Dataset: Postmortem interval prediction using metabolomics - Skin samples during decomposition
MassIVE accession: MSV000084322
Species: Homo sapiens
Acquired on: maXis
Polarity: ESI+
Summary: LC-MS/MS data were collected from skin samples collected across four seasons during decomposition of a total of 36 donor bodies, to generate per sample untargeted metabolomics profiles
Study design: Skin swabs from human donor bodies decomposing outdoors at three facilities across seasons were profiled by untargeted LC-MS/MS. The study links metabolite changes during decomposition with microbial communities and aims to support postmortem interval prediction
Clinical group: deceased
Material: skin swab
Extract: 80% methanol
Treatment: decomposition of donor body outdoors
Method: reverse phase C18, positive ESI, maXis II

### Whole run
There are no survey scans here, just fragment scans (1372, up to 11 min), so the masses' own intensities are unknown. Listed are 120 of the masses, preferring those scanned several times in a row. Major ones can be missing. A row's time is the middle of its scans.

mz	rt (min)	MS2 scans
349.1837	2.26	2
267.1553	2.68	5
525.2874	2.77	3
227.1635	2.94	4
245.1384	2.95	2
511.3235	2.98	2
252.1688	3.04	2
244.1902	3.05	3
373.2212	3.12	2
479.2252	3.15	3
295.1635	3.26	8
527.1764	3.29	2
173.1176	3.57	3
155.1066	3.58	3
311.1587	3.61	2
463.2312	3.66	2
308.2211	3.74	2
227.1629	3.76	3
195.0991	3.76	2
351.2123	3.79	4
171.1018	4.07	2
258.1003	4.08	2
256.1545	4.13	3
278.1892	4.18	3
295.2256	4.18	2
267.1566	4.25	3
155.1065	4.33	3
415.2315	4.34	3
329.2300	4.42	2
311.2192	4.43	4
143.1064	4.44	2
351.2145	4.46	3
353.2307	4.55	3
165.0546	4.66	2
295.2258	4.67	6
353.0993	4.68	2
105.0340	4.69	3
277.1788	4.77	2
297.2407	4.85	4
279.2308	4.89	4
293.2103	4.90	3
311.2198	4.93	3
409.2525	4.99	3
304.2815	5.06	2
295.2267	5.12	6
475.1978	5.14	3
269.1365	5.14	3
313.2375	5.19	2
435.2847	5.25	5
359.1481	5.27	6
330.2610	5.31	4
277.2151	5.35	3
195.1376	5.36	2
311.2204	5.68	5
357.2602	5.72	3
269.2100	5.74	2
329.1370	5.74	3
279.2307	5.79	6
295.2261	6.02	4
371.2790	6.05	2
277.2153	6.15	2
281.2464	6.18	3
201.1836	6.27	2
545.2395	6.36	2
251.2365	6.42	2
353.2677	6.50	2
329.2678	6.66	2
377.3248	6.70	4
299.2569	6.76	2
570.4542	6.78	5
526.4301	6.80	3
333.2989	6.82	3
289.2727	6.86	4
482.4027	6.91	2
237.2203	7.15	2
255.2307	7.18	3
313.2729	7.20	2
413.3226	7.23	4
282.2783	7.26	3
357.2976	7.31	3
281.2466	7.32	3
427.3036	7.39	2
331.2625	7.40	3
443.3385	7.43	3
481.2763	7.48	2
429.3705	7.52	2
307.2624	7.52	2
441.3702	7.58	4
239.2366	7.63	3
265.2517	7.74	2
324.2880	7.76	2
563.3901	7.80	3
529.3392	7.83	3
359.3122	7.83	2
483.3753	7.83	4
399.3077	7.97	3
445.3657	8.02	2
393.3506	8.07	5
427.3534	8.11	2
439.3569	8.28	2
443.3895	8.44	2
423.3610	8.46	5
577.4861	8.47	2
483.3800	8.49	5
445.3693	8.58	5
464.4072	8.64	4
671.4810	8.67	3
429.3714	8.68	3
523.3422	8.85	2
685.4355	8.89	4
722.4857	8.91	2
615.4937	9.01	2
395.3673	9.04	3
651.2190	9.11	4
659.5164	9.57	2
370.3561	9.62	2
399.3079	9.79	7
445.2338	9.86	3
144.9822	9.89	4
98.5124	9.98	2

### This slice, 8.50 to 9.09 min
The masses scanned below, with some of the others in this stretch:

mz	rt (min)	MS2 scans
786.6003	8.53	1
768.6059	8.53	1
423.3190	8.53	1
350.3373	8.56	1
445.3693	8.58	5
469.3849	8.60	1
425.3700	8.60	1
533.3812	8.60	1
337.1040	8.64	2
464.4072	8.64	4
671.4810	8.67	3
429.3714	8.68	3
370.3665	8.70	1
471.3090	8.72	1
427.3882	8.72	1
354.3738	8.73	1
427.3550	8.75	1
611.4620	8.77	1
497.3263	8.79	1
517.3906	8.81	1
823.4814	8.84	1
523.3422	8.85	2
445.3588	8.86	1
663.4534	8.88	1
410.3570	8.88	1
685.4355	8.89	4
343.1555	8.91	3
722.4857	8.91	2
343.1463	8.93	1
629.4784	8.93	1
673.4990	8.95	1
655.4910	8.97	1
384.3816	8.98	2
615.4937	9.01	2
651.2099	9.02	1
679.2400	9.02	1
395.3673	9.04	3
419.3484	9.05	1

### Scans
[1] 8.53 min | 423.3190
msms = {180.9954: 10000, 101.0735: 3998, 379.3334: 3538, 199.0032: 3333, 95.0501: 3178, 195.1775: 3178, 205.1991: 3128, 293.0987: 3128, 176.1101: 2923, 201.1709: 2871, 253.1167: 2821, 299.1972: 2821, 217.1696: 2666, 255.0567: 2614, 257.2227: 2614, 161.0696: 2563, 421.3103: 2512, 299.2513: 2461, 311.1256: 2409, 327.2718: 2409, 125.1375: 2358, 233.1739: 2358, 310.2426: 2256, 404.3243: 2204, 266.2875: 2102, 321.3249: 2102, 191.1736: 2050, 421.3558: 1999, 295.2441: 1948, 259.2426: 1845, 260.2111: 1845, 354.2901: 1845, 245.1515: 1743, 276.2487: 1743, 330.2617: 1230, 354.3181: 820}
Best ion formula, uncertain: C27H44NaO2+. This ion alone may not settle the call. Much of the strong signal is not assigned to this ion.

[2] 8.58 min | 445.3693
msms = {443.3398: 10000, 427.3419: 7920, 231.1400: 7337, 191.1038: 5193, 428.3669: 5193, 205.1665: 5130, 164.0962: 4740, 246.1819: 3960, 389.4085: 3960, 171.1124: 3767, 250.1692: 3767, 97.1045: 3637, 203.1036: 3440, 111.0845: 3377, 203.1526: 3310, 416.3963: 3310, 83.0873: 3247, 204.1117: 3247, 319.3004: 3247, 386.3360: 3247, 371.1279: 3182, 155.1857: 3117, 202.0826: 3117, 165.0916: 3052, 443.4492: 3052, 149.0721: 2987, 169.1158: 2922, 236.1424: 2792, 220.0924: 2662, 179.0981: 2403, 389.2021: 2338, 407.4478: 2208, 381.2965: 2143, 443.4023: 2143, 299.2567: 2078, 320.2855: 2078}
Best ion formula, uncertain: C29H49O3+. This scan alone may not settle the call. Much of the strong signal is not assigned to this ion.

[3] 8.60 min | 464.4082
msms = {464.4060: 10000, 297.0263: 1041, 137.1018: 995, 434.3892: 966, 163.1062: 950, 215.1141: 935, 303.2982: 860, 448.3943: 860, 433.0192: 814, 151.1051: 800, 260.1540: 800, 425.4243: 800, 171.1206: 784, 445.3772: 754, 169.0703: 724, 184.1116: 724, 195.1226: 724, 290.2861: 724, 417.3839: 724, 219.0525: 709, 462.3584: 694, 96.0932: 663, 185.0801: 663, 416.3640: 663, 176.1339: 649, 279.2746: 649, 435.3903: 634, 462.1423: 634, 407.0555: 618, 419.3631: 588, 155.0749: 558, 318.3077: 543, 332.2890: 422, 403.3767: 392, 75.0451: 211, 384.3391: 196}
By mass alone: 163.1062 C6H15N2O3+, 75.0451 C3H7O2+. No formula scored well. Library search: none.

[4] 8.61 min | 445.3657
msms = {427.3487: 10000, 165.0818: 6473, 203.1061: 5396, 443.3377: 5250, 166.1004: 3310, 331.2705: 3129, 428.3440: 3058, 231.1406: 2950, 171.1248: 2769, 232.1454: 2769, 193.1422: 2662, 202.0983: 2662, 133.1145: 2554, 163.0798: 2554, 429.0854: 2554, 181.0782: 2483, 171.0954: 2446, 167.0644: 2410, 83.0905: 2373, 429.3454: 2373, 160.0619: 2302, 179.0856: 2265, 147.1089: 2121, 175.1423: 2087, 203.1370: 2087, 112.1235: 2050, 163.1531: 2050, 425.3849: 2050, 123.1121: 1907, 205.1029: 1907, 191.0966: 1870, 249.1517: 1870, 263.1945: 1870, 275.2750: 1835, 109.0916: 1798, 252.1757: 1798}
Best ion formula, uncertain: C29H49O3+. This scan alone may not settle the call.

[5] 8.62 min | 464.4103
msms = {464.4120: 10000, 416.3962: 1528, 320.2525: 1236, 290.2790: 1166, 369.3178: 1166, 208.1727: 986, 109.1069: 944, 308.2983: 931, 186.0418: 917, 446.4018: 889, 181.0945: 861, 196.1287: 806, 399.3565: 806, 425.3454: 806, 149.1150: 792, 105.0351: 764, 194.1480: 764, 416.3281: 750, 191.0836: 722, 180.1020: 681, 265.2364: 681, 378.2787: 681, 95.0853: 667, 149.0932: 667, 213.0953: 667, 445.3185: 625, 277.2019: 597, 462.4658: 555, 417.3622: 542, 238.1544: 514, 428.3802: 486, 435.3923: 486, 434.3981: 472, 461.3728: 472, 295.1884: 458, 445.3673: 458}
Losses from the precursor: H2O to 446.4018, CH2O to 434.3981. No formula scored well. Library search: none.

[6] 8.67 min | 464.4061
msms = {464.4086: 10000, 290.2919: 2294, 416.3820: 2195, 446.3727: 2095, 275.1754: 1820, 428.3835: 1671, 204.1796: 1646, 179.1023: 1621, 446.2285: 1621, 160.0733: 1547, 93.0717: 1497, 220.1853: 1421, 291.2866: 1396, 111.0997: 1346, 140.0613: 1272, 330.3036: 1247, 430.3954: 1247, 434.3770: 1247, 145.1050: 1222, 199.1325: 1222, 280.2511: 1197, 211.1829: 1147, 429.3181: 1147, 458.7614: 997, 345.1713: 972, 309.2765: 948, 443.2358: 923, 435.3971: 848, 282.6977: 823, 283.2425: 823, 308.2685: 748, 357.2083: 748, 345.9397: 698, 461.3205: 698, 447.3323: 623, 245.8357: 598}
Losses from the precursor: 2 H2O to 428.3835. By mass alone: 93.0717 C7H9+. No formula scored well. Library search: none.

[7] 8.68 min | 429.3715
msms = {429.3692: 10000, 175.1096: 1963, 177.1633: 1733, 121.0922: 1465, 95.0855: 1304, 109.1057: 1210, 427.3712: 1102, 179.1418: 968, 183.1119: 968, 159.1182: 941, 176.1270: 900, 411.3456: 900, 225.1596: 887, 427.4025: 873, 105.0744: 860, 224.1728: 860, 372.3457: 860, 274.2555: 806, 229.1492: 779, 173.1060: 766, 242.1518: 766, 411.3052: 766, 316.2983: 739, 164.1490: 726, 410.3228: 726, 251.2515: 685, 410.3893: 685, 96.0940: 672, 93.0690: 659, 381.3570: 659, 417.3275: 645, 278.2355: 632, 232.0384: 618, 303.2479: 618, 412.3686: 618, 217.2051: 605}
Best ion formula, uncertain: C29H49O2+. This scan alone may not settle the call.

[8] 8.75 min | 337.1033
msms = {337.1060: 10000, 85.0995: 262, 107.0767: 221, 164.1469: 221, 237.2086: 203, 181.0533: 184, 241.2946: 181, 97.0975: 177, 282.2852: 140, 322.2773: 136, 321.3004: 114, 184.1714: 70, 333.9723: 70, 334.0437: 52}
Best ion formula, uncertain: C18H18NaO5+. This ion alone may not settle the call.

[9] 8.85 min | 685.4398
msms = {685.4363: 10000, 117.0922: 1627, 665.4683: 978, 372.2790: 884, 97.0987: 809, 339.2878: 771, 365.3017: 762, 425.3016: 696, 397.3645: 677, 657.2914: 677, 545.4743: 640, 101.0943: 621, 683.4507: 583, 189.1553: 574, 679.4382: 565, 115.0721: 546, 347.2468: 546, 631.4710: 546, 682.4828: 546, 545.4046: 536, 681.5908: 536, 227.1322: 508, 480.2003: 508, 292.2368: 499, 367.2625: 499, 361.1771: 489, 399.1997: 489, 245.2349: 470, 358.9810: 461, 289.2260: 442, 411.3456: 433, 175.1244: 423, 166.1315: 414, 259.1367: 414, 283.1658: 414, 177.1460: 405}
Best ion formula, uncertain: C42H63NaO4P+. This ion alone may not settle the call.

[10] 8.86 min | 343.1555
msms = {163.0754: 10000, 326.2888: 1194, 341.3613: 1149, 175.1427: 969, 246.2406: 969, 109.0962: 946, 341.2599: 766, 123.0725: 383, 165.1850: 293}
Likely Di(propylene glycol) dibenzoate, CC(COCC(C)OC(=O)c1ccccc1)OC(=O)c1ccccc1 (C20H22O5, [M+H]+). This scan alone may not settle the call. (p = 0.75).
Peak formulas, by exact mass:
163.0754 C10H11O2+
Candidates for C20H22O5 [M+H]+, with the chance of each:
Di(propylene glycol) dibenzoate, CC(COCC(C)OC(=O)c1ccccc1)OC(=O)c1ccccc1: 0.75
2-(2-benzoyloxypropoxy)propyl benzoate, CC(COC(=O)c1ccccc1)OCC(C)OC(=O)c1ccccc1: 0.05
none of these: 0.20

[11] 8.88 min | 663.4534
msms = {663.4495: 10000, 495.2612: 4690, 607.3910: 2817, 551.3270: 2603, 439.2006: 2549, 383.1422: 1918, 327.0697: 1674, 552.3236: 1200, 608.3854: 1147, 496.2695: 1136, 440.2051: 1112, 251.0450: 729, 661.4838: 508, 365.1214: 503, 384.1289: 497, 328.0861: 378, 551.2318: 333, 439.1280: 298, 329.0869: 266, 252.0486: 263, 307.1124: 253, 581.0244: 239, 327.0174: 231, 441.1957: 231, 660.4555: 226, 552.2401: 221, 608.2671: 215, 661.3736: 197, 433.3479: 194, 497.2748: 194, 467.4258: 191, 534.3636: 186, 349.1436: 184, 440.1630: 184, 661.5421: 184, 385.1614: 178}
Composition C42H64O4P+; not identified further. (p = 0.99).
Peak formulas, by exact mass:
663.4495 C42H64O4P+ precursor
607.3910 C38H56O4P+
551.3270 C34H48O4P+
495.2612 C30H40O4P+
467.4258 C33H55O+
439.2006 C26H32O4P+
383.1422 C22H24O4P+
251.0450 C12H12O4P+

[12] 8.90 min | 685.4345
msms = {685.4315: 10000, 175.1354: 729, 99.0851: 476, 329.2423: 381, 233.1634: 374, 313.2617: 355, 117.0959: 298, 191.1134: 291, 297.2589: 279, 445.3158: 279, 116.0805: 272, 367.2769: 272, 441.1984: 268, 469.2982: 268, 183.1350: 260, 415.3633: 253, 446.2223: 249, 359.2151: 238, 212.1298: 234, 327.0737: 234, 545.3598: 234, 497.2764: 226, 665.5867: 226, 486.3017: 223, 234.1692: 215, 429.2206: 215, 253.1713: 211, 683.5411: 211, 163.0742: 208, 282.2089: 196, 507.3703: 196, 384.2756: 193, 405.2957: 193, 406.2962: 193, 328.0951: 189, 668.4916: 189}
Composition C42H63NaO4P+; not identified further. This ion alone may not settle the call.

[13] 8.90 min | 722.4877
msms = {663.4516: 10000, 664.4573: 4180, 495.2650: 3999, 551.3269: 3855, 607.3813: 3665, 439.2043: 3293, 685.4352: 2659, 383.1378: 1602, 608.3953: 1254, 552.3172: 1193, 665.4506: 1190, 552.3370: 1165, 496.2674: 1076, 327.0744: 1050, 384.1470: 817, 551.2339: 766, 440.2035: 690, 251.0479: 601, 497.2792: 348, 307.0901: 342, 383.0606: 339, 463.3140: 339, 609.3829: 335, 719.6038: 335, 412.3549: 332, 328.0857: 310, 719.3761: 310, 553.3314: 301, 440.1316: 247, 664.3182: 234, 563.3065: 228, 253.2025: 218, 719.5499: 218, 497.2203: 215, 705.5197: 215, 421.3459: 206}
Best ion formula, uncertain: C44H69NO5P+. (p = 0.58).
Peak formulas, by exact mass:
663.4516 C42H64O4P+
551.3269 C34H48O4P+
495.2650 C30H40O4P+
440.2035 C25H31NO4P+
439.2043 C26H32O4P+
383.1378 C22H24O4P+

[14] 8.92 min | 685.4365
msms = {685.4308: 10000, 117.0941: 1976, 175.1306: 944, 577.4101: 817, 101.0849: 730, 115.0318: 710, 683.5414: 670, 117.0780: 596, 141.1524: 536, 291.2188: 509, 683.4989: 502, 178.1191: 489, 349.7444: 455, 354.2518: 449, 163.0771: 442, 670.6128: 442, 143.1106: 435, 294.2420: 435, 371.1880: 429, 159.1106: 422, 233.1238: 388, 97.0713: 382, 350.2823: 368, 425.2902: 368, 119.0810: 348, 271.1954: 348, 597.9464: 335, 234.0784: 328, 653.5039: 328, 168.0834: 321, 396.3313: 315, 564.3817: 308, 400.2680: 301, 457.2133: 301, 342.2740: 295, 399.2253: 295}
Composition C42H63NaO4P+; not identified further. This ion alone may not settle the call.

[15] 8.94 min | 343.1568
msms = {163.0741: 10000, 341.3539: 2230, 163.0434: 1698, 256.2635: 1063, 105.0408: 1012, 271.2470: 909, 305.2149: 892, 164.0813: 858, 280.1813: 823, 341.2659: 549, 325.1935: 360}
Likely Di(propylene glycol) dibenzoate, CC(COCC(C)OC(=O)c1ccccc1)OC(=O)c1ccccc1 (C20H22O5, [M+H]+). This scan alone may not settle the call. (p = 0.74).
Peak formulas, by exact mass:
163.0741 C10H11O2+
Candidates for C20H22O5 [M+H]+, with the chance of each:
Di(propylene glycol) dibenzoate, CC(COCC(C)OC(=O)c1ccccc1)OC(=O)c1ccccc1: 0.74
2-(2-benzoyloxypropoxy)propyl benzoate, CC(COC(=O)c1ccccc1)OCC(C)OC(=O)c1ccccc1: 0.05
none of these: 0.21

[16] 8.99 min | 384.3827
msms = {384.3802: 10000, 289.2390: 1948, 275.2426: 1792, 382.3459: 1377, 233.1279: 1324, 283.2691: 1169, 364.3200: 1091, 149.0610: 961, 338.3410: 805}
Best ion formula, uncertain: C24H50NO2+.

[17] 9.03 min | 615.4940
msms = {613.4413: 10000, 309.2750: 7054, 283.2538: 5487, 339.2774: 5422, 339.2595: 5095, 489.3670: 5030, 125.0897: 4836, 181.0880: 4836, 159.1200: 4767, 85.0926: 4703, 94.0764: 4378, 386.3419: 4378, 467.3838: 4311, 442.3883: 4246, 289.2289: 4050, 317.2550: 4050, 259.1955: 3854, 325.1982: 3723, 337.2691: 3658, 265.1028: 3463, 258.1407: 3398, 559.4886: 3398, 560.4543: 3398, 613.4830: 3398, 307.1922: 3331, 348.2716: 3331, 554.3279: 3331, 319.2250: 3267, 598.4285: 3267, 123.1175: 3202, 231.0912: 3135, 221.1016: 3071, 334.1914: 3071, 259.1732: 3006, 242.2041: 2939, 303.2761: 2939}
Best ion formula, uncertain: C39H67O5+. This scan alone may not settle the call. Much of the strong signal is not assigned to this ion.

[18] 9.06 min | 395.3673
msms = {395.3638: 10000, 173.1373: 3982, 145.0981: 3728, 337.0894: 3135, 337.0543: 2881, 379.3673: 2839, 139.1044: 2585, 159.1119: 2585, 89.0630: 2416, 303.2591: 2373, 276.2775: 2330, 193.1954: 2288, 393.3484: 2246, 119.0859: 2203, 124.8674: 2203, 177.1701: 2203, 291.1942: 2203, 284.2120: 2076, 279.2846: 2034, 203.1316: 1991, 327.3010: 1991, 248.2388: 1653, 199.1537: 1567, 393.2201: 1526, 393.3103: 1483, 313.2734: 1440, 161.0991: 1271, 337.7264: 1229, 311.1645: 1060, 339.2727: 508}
Best ion formula, uncertain: C29H47+. This scan alone may not settle the call. Much of the strong signal is not assigned to this ion.

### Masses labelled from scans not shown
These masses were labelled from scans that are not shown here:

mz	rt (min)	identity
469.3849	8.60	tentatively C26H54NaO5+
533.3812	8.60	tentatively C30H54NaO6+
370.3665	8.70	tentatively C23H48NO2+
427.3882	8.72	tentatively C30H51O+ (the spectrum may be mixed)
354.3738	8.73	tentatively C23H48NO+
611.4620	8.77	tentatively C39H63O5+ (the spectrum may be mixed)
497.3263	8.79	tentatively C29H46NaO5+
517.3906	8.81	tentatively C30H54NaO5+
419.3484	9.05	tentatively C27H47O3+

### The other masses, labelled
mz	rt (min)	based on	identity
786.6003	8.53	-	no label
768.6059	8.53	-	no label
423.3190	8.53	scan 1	tentatively C27H44NaO2+ (the spectrum may be mixed)
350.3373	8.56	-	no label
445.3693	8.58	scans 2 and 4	tentatively C29H49O3+ (the spectrum may be mixed)
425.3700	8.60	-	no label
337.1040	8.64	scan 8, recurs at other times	tentatively C18H18NaO5+ (perhaps background, or a peak's tail)
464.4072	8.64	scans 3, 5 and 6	no label
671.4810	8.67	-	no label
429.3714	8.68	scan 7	tentatively C29H49O2+
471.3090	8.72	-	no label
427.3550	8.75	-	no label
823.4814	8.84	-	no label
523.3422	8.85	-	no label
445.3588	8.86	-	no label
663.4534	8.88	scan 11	C42H64O4P+
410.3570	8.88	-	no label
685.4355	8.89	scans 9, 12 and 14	tentatively C42H63NaO4P+
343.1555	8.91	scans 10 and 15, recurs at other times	likely Di(propylene glycol) dibenzoate, C20H22O5 [M+H]+, usually a lab contaminant (perhaps background, or a peak's tail)
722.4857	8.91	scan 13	tentatively C44H69NO5P+
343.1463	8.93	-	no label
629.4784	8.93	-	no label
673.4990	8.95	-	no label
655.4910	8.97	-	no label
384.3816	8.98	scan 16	tentatively C24H50NO2+
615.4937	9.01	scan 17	tentatively C39H67O5+ (the spectrum may be mixed)
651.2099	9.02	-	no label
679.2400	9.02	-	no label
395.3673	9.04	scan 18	tentatively C29H47+ (the spectrum may be mixed)